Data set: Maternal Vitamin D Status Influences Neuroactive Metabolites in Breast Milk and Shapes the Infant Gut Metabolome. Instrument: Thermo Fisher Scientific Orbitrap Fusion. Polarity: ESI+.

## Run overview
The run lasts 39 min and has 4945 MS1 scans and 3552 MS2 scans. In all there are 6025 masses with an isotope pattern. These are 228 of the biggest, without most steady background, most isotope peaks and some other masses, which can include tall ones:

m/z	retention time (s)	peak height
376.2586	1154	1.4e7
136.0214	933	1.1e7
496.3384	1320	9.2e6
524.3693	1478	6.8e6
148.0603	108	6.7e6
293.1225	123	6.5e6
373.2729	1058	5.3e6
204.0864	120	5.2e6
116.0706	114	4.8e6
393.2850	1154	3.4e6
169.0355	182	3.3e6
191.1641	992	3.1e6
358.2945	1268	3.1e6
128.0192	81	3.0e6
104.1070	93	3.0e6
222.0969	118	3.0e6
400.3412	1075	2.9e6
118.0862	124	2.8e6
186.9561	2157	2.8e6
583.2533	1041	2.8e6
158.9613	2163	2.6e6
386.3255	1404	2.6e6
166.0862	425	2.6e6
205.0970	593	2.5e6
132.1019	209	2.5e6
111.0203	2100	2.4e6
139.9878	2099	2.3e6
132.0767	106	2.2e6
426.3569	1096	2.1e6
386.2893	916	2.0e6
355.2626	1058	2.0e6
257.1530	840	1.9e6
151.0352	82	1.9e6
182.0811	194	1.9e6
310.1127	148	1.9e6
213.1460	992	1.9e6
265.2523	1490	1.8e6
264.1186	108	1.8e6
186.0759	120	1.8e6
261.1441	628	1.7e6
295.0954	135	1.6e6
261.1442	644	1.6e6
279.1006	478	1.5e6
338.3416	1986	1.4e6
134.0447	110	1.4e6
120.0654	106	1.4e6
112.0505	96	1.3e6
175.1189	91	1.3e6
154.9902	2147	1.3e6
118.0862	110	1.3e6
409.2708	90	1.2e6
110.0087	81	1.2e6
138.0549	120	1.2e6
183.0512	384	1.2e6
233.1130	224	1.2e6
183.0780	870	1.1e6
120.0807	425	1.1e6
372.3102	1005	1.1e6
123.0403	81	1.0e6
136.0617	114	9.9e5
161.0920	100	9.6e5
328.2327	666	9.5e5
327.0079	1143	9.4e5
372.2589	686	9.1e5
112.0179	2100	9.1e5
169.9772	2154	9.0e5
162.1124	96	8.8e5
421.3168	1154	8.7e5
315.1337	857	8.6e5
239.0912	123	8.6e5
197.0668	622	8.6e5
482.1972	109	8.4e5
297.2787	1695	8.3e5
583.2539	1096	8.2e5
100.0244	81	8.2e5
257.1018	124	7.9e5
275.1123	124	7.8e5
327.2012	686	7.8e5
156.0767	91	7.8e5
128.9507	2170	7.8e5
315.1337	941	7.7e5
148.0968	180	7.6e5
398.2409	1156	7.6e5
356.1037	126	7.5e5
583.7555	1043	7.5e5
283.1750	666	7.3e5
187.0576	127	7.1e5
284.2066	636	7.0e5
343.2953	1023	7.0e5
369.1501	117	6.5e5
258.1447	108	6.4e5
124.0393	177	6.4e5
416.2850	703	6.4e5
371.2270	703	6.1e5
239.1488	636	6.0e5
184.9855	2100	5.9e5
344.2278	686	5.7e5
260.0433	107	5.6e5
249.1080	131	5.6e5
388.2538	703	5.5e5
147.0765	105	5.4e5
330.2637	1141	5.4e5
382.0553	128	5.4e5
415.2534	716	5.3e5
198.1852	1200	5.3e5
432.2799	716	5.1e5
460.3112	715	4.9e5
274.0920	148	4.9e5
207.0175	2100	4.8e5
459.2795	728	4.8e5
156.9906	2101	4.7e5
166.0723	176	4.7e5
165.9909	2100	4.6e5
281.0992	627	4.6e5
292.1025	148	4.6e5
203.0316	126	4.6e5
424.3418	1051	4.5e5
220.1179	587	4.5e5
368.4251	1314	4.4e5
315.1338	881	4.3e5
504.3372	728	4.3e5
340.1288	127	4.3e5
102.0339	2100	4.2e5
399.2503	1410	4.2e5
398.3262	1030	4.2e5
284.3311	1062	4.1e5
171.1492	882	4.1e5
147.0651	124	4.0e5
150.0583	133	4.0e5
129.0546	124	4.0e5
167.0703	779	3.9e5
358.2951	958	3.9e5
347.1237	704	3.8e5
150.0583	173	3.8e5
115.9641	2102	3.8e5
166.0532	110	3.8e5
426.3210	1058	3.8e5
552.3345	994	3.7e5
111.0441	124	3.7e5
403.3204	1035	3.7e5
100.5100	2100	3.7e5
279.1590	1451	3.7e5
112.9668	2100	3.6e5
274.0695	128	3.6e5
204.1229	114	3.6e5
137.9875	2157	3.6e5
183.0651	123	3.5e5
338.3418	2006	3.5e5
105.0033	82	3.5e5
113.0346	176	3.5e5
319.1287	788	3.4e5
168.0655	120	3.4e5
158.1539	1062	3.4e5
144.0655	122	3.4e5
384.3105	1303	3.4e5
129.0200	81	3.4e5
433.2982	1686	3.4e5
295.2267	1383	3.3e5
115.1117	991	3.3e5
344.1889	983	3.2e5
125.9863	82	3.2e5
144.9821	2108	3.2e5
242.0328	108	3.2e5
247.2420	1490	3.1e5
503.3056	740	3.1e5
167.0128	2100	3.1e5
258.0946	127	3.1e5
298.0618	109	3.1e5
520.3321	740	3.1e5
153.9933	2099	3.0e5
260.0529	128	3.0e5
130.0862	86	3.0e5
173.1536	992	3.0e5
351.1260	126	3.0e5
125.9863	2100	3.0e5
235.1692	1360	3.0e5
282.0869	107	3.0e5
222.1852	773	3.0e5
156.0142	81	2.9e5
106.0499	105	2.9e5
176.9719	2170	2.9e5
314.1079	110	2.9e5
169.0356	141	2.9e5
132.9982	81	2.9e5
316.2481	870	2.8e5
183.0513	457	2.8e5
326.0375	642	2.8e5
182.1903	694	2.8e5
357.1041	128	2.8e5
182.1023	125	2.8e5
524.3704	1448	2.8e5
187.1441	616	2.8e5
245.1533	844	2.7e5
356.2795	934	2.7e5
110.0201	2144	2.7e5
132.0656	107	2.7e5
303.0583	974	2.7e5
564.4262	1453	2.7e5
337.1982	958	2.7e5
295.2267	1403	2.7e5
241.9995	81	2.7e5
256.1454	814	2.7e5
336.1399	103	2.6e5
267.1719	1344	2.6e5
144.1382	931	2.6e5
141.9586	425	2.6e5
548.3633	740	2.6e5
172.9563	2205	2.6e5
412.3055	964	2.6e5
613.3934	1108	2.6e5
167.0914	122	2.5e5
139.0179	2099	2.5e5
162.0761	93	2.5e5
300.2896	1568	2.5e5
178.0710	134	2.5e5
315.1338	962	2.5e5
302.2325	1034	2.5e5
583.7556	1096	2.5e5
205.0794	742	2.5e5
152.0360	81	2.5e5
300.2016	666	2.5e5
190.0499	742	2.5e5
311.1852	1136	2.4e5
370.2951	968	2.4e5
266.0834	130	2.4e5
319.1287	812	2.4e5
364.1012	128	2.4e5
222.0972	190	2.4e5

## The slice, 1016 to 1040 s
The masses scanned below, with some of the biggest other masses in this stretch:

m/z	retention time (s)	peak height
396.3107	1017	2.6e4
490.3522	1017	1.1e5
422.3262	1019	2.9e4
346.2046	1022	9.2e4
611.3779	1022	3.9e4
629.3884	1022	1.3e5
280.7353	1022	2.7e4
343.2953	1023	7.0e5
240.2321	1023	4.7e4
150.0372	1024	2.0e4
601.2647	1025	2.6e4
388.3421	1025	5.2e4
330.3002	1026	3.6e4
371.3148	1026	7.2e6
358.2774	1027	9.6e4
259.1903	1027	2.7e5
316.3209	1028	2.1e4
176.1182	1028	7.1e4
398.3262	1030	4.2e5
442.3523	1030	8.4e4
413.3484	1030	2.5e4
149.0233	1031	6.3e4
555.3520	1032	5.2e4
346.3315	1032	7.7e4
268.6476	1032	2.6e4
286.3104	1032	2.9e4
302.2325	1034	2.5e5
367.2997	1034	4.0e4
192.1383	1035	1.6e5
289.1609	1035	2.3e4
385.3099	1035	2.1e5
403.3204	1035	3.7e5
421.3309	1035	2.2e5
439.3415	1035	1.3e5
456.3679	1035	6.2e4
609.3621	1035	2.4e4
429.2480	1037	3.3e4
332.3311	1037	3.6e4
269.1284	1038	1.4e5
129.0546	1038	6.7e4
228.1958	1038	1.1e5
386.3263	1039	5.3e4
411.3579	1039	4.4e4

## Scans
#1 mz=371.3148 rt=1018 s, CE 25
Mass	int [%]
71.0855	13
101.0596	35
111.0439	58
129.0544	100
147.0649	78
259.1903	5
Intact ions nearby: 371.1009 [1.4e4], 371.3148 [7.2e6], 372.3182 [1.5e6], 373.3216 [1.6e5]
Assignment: Level 2: Di(2-ethylhexyl) adipate | C22H42O4 | [M+H]+ | C(C)CCC(CC)COC(=O)CCCCC(=O)OCC(CC)CCCC. Belongs to Fatty Acyls.
Fragment ions:
71.0855 C5H11+
101.0596 C5H9O2+
111.0439 C6H7O2+
129.0544 C6H9O3+
147.0649 C6H11O4+
259.1903 C14H27O4+

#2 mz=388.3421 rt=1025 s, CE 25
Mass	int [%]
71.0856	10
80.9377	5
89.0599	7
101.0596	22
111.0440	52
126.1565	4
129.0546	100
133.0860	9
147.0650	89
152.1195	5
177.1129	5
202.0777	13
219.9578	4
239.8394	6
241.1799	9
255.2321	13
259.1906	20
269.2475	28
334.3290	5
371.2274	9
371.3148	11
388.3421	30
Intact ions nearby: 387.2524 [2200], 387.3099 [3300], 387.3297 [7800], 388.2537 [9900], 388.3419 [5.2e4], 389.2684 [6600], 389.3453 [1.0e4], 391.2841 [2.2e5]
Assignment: [M+NH4]+ of C22H42O4: Di(2-ethylhexyl) adipate, CCCCC(CC)COC(=O)CCCCC(=O)OCC(CC)CCCC, or an isomer much like it. (p = 0.91). Class: Fatty Acyls.
Fragment ions:
71.0856 C5H11+
101.0596 C5H9O2+
111.0440 C6H7O2+
129.0546 C6H9O3+
147.0650 C6H11O4+
255.2321 C16H31O2+
259.1906 C14H27O4+
269.2475 C17H33O2+
371.3148 C22H43O4+ loss of NH3
388.3421 C22H46NO4+ (precursor)
Possible structures for C22H42O4 [M+NH4]+ (probability):
Di(2-ethylhexyl) adipate, CCCCC(CC)COC(=O)CCCCC(=O)OCC(CC)CCCC: 0.44
none of these: 0.56

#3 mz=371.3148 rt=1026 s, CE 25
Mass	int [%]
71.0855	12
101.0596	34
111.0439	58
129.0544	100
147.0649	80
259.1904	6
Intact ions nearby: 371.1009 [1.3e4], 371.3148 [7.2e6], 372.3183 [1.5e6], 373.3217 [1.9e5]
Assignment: C22H42O4, seen as [M+H]+. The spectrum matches Di(2-ethylhexyl) adipate, CCCCC(CC)COC(=O)CCCCC(=O)OCC(CC)CCCC (MSI level 2). Compound class: Lipids and lipid-like molecules / Fatty Acyls.
Fragment ions:
71.0855 C5H11+
101.0596 C5H9O2+
111.0439 C6H7O2+
129.0544 C6H9O3+
147.0649 C6H11O4+
259.1904 C14H27O4+

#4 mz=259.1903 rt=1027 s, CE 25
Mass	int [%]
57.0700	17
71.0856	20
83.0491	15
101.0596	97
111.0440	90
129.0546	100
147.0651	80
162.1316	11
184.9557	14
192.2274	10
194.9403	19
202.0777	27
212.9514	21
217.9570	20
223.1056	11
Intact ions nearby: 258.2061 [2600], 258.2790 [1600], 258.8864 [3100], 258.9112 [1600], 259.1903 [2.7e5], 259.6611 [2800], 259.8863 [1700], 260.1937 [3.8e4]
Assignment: Composition C14H27O4+; not identified further. (p = 1.00).
Fragment ions:
57.0700 C4H9+
71.0856 C5H11+
83.0491 C5H7O+
101.0596 C5H9O2+
111.0440 C6H7O2+
129.0546 C6H9O3+
147.0651 C6H11O4+

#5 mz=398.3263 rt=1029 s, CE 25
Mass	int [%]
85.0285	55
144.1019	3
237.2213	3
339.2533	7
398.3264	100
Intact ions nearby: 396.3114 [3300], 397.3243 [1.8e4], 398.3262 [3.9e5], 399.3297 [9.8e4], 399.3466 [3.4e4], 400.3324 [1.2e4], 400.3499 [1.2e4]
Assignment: Level 3: CAR 16:1 | C23H43NO4 | [M+H]+.
Fragment ions:
85.0285 C4H5O2+
144.1019 C7H14NO2+
237.2213 C16H29O+
339.2533 C20H35O4+ loss of C3H9N
398.3264 C23H44NO4+ (precursor)

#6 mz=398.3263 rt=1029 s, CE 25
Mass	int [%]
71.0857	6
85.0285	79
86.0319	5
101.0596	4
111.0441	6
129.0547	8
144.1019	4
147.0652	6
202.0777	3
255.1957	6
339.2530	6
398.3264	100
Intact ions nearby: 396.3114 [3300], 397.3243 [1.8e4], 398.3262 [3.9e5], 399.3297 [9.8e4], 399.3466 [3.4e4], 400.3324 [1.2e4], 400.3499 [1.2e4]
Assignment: CAR 16:1, C23H43NO4, [M+H]+; acylcarnitine by its class-specific fragments.
Fragment ions:
71.0857 C5H11+
85.0285 C4H5O2+
101.0596 C5H9O2+
111.0441 C6H7O2+
129.0547 C6H9O3+
144.1019 C7H14NO2+
147.0652 C6H11O4+
255.1957 C15H27O3+
339.2530 C20H35O4+ loss of C3H9N
398.3264 C23H44NO4+ (precursor)

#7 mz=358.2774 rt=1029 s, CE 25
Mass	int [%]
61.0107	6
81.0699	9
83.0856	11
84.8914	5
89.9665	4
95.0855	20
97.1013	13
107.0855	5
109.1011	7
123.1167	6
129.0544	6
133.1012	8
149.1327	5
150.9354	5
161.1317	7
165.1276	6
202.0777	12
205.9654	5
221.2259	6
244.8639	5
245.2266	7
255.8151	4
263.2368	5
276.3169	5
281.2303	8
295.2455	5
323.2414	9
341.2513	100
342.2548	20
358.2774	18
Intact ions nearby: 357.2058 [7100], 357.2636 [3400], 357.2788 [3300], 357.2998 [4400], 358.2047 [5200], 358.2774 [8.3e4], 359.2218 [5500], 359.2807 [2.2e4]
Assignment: Formula C20H39NO2S ([M+H]+), rings plus double bonds: 2. No structure assigned.
Fragment ions:
61.0107 C2H5S+
81.0699 C6H9+
83.0856 C6H11+
95.0855 C7H11+
97.1013 C7H13+
107.0855 C8H11+
109.1011 C8H13+
123.1167 C9H15+
133.1012 C10H13+
149.1327 C11H17+
161.1317 C12H17+
165.1276 C11H17O+
221.2259 C16H29+
245.2266 C18H29+
263.2368 C18H31O+
281.2303 C18H33S+ loss of C2H7NO2
295.2455 C19H35S+ loss of CH5NO2
341.2513 C20H37O2S+ loss of NH3
358.2774 C20H40NO2S+ (precursor)

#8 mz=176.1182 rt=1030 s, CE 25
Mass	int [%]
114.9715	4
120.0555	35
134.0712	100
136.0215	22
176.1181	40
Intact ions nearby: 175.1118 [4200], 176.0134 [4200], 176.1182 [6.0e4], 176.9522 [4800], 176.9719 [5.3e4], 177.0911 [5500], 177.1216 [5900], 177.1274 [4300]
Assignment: Best ion formula, uncertain: C10H14N3+. (p = 0.76).
Fragment ions:
120.0555 C6H6N3+ loss of C4H8
134.0712 C7H8N3+ loss of C3H6
176.1181 C10H14N3+ (precursor)

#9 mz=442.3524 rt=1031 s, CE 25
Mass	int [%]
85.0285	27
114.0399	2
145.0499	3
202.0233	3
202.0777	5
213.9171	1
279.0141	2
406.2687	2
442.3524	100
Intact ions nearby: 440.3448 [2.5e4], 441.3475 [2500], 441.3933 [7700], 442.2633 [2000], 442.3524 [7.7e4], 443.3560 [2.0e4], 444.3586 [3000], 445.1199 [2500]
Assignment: Composition C25H48NO5+; not identified further. (p = 0.98). Class: Fatty Acyls. A better scan would help confirm this.
Fragment ions:
85.0285 C4H5O2+
145.0499 C6H9O4+
442.3524 C25H48NO5+ (precursor)

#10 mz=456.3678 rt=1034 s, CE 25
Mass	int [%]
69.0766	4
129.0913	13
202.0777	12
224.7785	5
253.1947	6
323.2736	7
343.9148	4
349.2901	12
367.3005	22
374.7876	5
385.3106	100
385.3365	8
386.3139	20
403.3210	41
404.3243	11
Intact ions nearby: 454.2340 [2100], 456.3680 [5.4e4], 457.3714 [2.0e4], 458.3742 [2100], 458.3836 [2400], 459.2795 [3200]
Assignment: Ion C26H50NO5+, likely [M+NH4]+ of C26H46O5; structure open. (p = 0.97). Class: Steroids and steroid derivatives.
Fragment ions:
129.0913 C7H13O2+
323.2736 C24H35+
367.3005 C26H39O+
385.3106 C26H41O2+
403.3210 C26H43O3+ loss of 2 H2O + NH3
Possible structures for C26H46O5 [M+NH4]+ (probability):
CC(O)C(O)CCC(C)C1CCC2C3C(O)CC4CC(O)CCC4(C)C3CC(O)C12C: 0.25
CC(CCC(O)CCO)C1CCC2C3C(O)CC4CC(O)CCC4(C)C3CC(O)C12C: 0.22
CC(CC(O)CCCO)C1CCC2C3C(O)CC4CC(O)CCC4(C)C3CC(O)C12C: 0.03
none of these: 0.50

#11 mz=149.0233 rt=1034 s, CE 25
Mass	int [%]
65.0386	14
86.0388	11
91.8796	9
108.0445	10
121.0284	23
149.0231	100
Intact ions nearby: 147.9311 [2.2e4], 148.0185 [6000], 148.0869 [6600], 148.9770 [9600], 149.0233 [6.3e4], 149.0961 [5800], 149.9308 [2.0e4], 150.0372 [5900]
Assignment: Composition C8H5O3+; not identified further. (p = 1.00).
Fragment ions:
65.0386 C5H5+ loss of C3O3
121.0284 C7H5O2+ loss of CO
149.0231 C8H5O3+ (precursor)

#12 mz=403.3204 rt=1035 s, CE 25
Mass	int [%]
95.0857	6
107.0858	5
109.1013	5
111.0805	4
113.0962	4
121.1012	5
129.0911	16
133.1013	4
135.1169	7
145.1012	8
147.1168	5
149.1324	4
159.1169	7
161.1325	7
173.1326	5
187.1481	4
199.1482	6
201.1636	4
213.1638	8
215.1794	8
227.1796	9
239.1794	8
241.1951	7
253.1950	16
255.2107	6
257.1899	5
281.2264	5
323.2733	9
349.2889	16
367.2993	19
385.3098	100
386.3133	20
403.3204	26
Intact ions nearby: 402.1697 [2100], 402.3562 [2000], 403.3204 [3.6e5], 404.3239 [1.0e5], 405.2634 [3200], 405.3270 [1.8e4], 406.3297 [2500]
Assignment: Appears at about the same time as scan 10, and the two masses fit one molecule, C26H46O5, as [M+NH4]+ there and [M+H-2H2O]+ here. So this ion is probably C26H43O3+.
Fragment ions:
95.0857 C7H11+
107.0858 C8H11+
109.1013 C8H13+
111.0805 C7H11O+
113.0962 C7H13O+
121.1012 C9H13+
129.0911 C7H13O2+
133.1013 C10H13+
135.1169 C10H15+
145.1012 C11H13+
147.1168 C11H15+
149.1324 C11H17+
159.1169 C12H15+
161.1325 C12H17+
173.1326 C13H17+
187.1481 C14H19+
199.1482 C15H19+
201.1636 C15H21+
213.1638 C16H21+
215.1794 C16H23+
227.1796 C17H23+
241.1951 C18H25+
255.2107 C19H27+
257.1899 C18H25O+
323.2733 C24H35+
349.2889 C26H37+ loss of 3 H2O
367.2993 C26H39O+ loss of 2 H2O
385.3098 C26H41O2+ loss of H2O
403.3204 C26H43O3+ (precursor)

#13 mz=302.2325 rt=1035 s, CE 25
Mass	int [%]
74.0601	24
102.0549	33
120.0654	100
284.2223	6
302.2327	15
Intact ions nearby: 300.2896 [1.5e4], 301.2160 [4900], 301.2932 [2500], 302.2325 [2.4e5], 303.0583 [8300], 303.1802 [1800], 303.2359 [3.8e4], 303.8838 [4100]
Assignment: Ion C16H32NO4+, likely [M+H]+ of C16H31NO4; structure open. (p = 0.99). Class: Carboxylic acids and derivatives.
Fragment ions:
74.0601 C3H8NO+
102.0549 C4H8NO2+
120.0654 C4H10NO3+
284.2223 C16H30NO3+ loss of H2O
302.2327 C16H32NO4+ (precursor)
Possible structures for C16H31NO4 [M+H]+ (probability):
Thr-C12:0, CCCCCCCCCCCC(=O)NC(C(=O)O)C(C)O: 0.21
none of these: 0.79

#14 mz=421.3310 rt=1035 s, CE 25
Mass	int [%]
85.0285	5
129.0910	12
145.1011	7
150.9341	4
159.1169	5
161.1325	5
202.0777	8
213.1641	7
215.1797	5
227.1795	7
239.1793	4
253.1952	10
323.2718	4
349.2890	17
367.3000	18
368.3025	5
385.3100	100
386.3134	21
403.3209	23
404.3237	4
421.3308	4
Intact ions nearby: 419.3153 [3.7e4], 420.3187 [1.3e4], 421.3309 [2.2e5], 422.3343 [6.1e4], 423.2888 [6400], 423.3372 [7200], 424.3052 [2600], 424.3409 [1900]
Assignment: Elutes with scan 10, and the two masses fit one molecule, C26H46O5, as [M+NH4]+ there and [M+H-H2O]+ here. So this ion is probably C26H45O4+.
Fragment ions:
85.0285 C4H5O2+
129.0910 C7H13O2+
145.1011 C11H13+
159.1169 C12H15+
161.1325 C12H17+
213.1641 C16H21+
215.1797 C16H23+
227.1795 C17H23+
349.2890 C26H37+
367.3000 C26H39O+ loss of 3 H2O
385.3100 C26H41O2+ loss of 2 H2O
403.3209 C26H43O3+ loss of H2O
421.3308 C26H45O4+ (precursor)

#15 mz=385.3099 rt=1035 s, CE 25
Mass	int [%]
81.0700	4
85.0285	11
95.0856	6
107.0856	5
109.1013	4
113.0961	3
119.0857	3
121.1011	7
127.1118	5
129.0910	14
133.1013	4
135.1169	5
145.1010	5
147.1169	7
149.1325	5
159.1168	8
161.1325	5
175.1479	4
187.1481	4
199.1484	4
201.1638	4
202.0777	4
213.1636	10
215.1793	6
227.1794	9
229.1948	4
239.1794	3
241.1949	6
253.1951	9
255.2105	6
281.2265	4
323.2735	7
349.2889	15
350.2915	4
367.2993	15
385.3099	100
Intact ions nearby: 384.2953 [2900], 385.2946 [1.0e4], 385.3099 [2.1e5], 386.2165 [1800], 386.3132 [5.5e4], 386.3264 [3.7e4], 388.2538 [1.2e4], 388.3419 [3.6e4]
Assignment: Composition C26H41O2+; not identified further. (p = 0.99). Class: Steroids and steroid derivatives.
Fragment ions:
81.0700 C6H9+
85.0285 C4H5O2+
95.0856 C7H11+
107.0856 C8H11+
109.1013 C8H13+
113.0961 C7H13O+
119.0857 C9H11+
121.1011 C9H13+
127.1118 C8H15O+
129.0910 C7H13O2+
133.1013 C10H13+
135.1169 C10H15+
145.1010 C11H13+
147.1169 C11H15+
149.1325 C11H17+
159.1168 C12H15+
161.1325 C12H17+
175.1479 C13H19+
187.1481 C14H19+
199.1484 C15H19+
201.1638 C15H21+
213.1636 C16H21+
215.1793 C16H23+
227.1794 C17H23+
229.1948 C17H25+
239.1794 C18H23+
241.1949 C18H25+
253.1951 C19H25+
255.2105 C19H27+
281.2265 C21H29+
323.2735 C24H35+ loss of C2H6O2
349.2889 C26H37+ loss of 2 H2O
367.2993 C26H39O+ loss of H2O
385.3099 C26H41O2+ (precursor)

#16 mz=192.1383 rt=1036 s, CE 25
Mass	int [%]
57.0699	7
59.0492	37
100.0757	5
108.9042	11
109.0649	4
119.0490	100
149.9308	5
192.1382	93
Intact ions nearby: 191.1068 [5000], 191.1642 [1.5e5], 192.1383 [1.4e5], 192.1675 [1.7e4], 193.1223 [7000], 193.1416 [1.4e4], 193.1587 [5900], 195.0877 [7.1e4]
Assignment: Composition C12H18NO+; not identified further. (p = 1.00). Class: Benzene and substituted derivatives.
Fragment ions:
57.0699 C4H9+
59.0492 C3H7O+
100.0757 C5H10NO+ loss of C7H8
109.0649 C7H9O+ loss of C5H9N
119.0490 C8H7O+ loss of C4H11N
192.1382 C12H18NO+ (precursor)

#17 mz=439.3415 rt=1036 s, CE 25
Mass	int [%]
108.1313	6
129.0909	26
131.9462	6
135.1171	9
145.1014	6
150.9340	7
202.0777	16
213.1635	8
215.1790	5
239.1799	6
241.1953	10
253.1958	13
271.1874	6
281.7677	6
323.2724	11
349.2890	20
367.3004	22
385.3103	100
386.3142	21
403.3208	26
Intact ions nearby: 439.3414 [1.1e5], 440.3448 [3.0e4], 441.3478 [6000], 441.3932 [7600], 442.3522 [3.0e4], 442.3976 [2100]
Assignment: Appears at about the same time as scan 10, and together they fit one molecule, C26H46O5, as [M+NH4]+ there and [M+H]+ here. That would make the ion C26H47O5+.
Fragment ions:
129.0909 C7H13O2+
135.1171 C10H15+
145.1014 C11H13+
213.1635 C16H21+
215.1790 C16H23+
239.1799 C18H23+
241.1953 C18H25+
323.2724 C24H35+
349.2890 C26H37+
367.3004 C26H39O+
385.3103 C26H41O2+ loss of 3 H2O
403.3208 C26H43O3+ loss of 2 H2O
Possible structures for C26H46O5 [M+H]+ (probability):
CC(O)C(O)CCC(C)C1CCC2C3C(O)CC4CC(O)CCC4(C)C3CC(O)C12C: 0.17
CC(CCC(O)CCO)C1CCC2C3C(O)CC4CC(O)CCC4(C)C3CC(O)C12C: 0.04
none of these: 0.79

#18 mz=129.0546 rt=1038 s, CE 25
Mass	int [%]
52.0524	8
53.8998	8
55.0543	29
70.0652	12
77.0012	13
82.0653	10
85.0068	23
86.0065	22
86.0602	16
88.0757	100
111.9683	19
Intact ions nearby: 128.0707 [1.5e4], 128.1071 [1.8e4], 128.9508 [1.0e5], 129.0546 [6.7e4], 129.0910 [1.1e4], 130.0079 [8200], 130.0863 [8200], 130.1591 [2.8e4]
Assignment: By mass alone: 55.0543 C4H7+. The spectrum may be mixed.

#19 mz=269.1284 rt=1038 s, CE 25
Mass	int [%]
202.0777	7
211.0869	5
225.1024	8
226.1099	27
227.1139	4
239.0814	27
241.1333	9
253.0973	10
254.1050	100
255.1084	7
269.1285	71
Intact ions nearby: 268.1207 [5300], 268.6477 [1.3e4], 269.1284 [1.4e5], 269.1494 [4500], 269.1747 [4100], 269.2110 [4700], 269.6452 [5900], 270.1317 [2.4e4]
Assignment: Ion C16H17N2O2+, likely [M+H]+ of C16H16N2O2; structure open. (p = 0.93).
Fragment ions:
211.0869 C13H11N2O+ loss of C3H6O
225.1024 C14H13N2O+ loss of C2H4O
226.1099 C14H14N2O+•
239.0814 C14H11N2O2+ loss of C2H6
241.1333 C15H17N2O+ loss of CO
253.0973 C15H13N2O2+ loss of CH4
254.1050 C15H14N2O2+•
269.1285 C16H17N2O2+ (precursor)
Possible structures for C16H16N2O2 [M+H]+ (probability):
C=C1C=C(C)c2cc3c(C)cc(O)nc3c(O)c2N1C: 0.09
CC1=CC(C)N2C(=O)C3=C4C(C)=CC(C)N4C(=O)C3=C12: 0.08
CC1=C(C)CC2=C(C1)C(=O)c1nc(C)c(C)nc1C2=O: 0.08
CC1(C)C(=O)Nc2cc3c4c([nH]c3cc21)C(=O)CCC4 (in silico): 0.03
none of these: 0.72

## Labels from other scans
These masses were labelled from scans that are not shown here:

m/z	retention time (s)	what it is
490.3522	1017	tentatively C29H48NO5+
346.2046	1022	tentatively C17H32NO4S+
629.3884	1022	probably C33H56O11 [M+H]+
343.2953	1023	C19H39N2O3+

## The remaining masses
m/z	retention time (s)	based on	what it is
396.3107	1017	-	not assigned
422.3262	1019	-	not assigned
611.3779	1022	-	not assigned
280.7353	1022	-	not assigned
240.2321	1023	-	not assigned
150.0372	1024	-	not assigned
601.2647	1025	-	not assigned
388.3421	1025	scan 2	Di(2-ethylhexyl) adipate or an isomer, C22H42O4 [M+NH4]+, usually a lab contaminant
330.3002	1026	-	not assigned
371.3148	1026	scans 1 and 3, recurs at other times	putatively Di(2-ethylhexyl) adipate, C22H42O4 [M+H]+, usually a lab contaminant (perhaps background, or a peak's tail)
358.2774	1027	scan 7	probably C20H39NO2S [M+H]+
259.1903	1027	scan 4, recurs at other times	C14H27O4+ (perhaps background, or a peak's tail)
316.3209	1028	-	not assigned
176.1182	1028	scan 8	tentatively C10H14N3+
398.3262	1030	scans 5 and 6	CAR 16:1, C23H43NO4 [M+H]+
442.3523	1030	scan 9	probably C25H48NO5+
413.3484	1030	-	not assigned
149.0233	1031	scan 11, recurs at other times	C8H5O3+ (perhaps background, or a peak's tail)
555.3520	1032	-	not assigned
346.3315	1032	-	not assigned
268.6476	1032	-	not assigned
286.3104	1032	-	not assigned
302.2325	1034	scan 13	probably C16H31NO4 [M+H]+
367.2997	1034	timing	probably an in-source fragment of the molecule that gives 439.3415 (C26H46O5)
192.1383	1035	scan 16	C12H18NO+
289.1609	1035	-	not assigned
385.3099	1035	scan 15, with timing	C26H41O2+, probably an in-source fragment of the molecule that gives 439.3415 (C26H46O5)
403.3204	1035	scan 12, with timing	probably [M+H-2H2O]+ of the molecule that gives 439.3415 (C26H46O5)
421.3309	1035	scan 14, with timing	probably [M+H-H2O]+ of the molecule that gives 439.3415 (C26H46O5)
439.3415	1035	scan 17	probably C26H46O5 [M+H]+
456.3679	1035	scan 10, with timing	probably [M+NH4]+ of the molecule that gives 439.3415 (C26H46O5)
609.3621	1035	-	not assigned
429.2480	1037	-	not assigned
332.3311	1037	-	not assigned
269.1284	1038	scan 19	probably C16H16N2O2 [M+H]+
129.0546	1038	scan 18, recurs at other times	not assigned (perhaps background, or a peak's tail)
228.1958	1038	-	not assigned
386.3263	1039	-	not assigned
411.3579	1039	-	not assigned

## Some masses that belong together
- At 1035 s, 6 masses probably come from one molecule, C26H46O5: 439.3415 [M+H]+, 456.3679 [M+NH4]+, 421.3309 [M+H-H2O]+, 403.3204 [M+H-2H2O]+, 367.2997 fragment and 385.3099 fragment.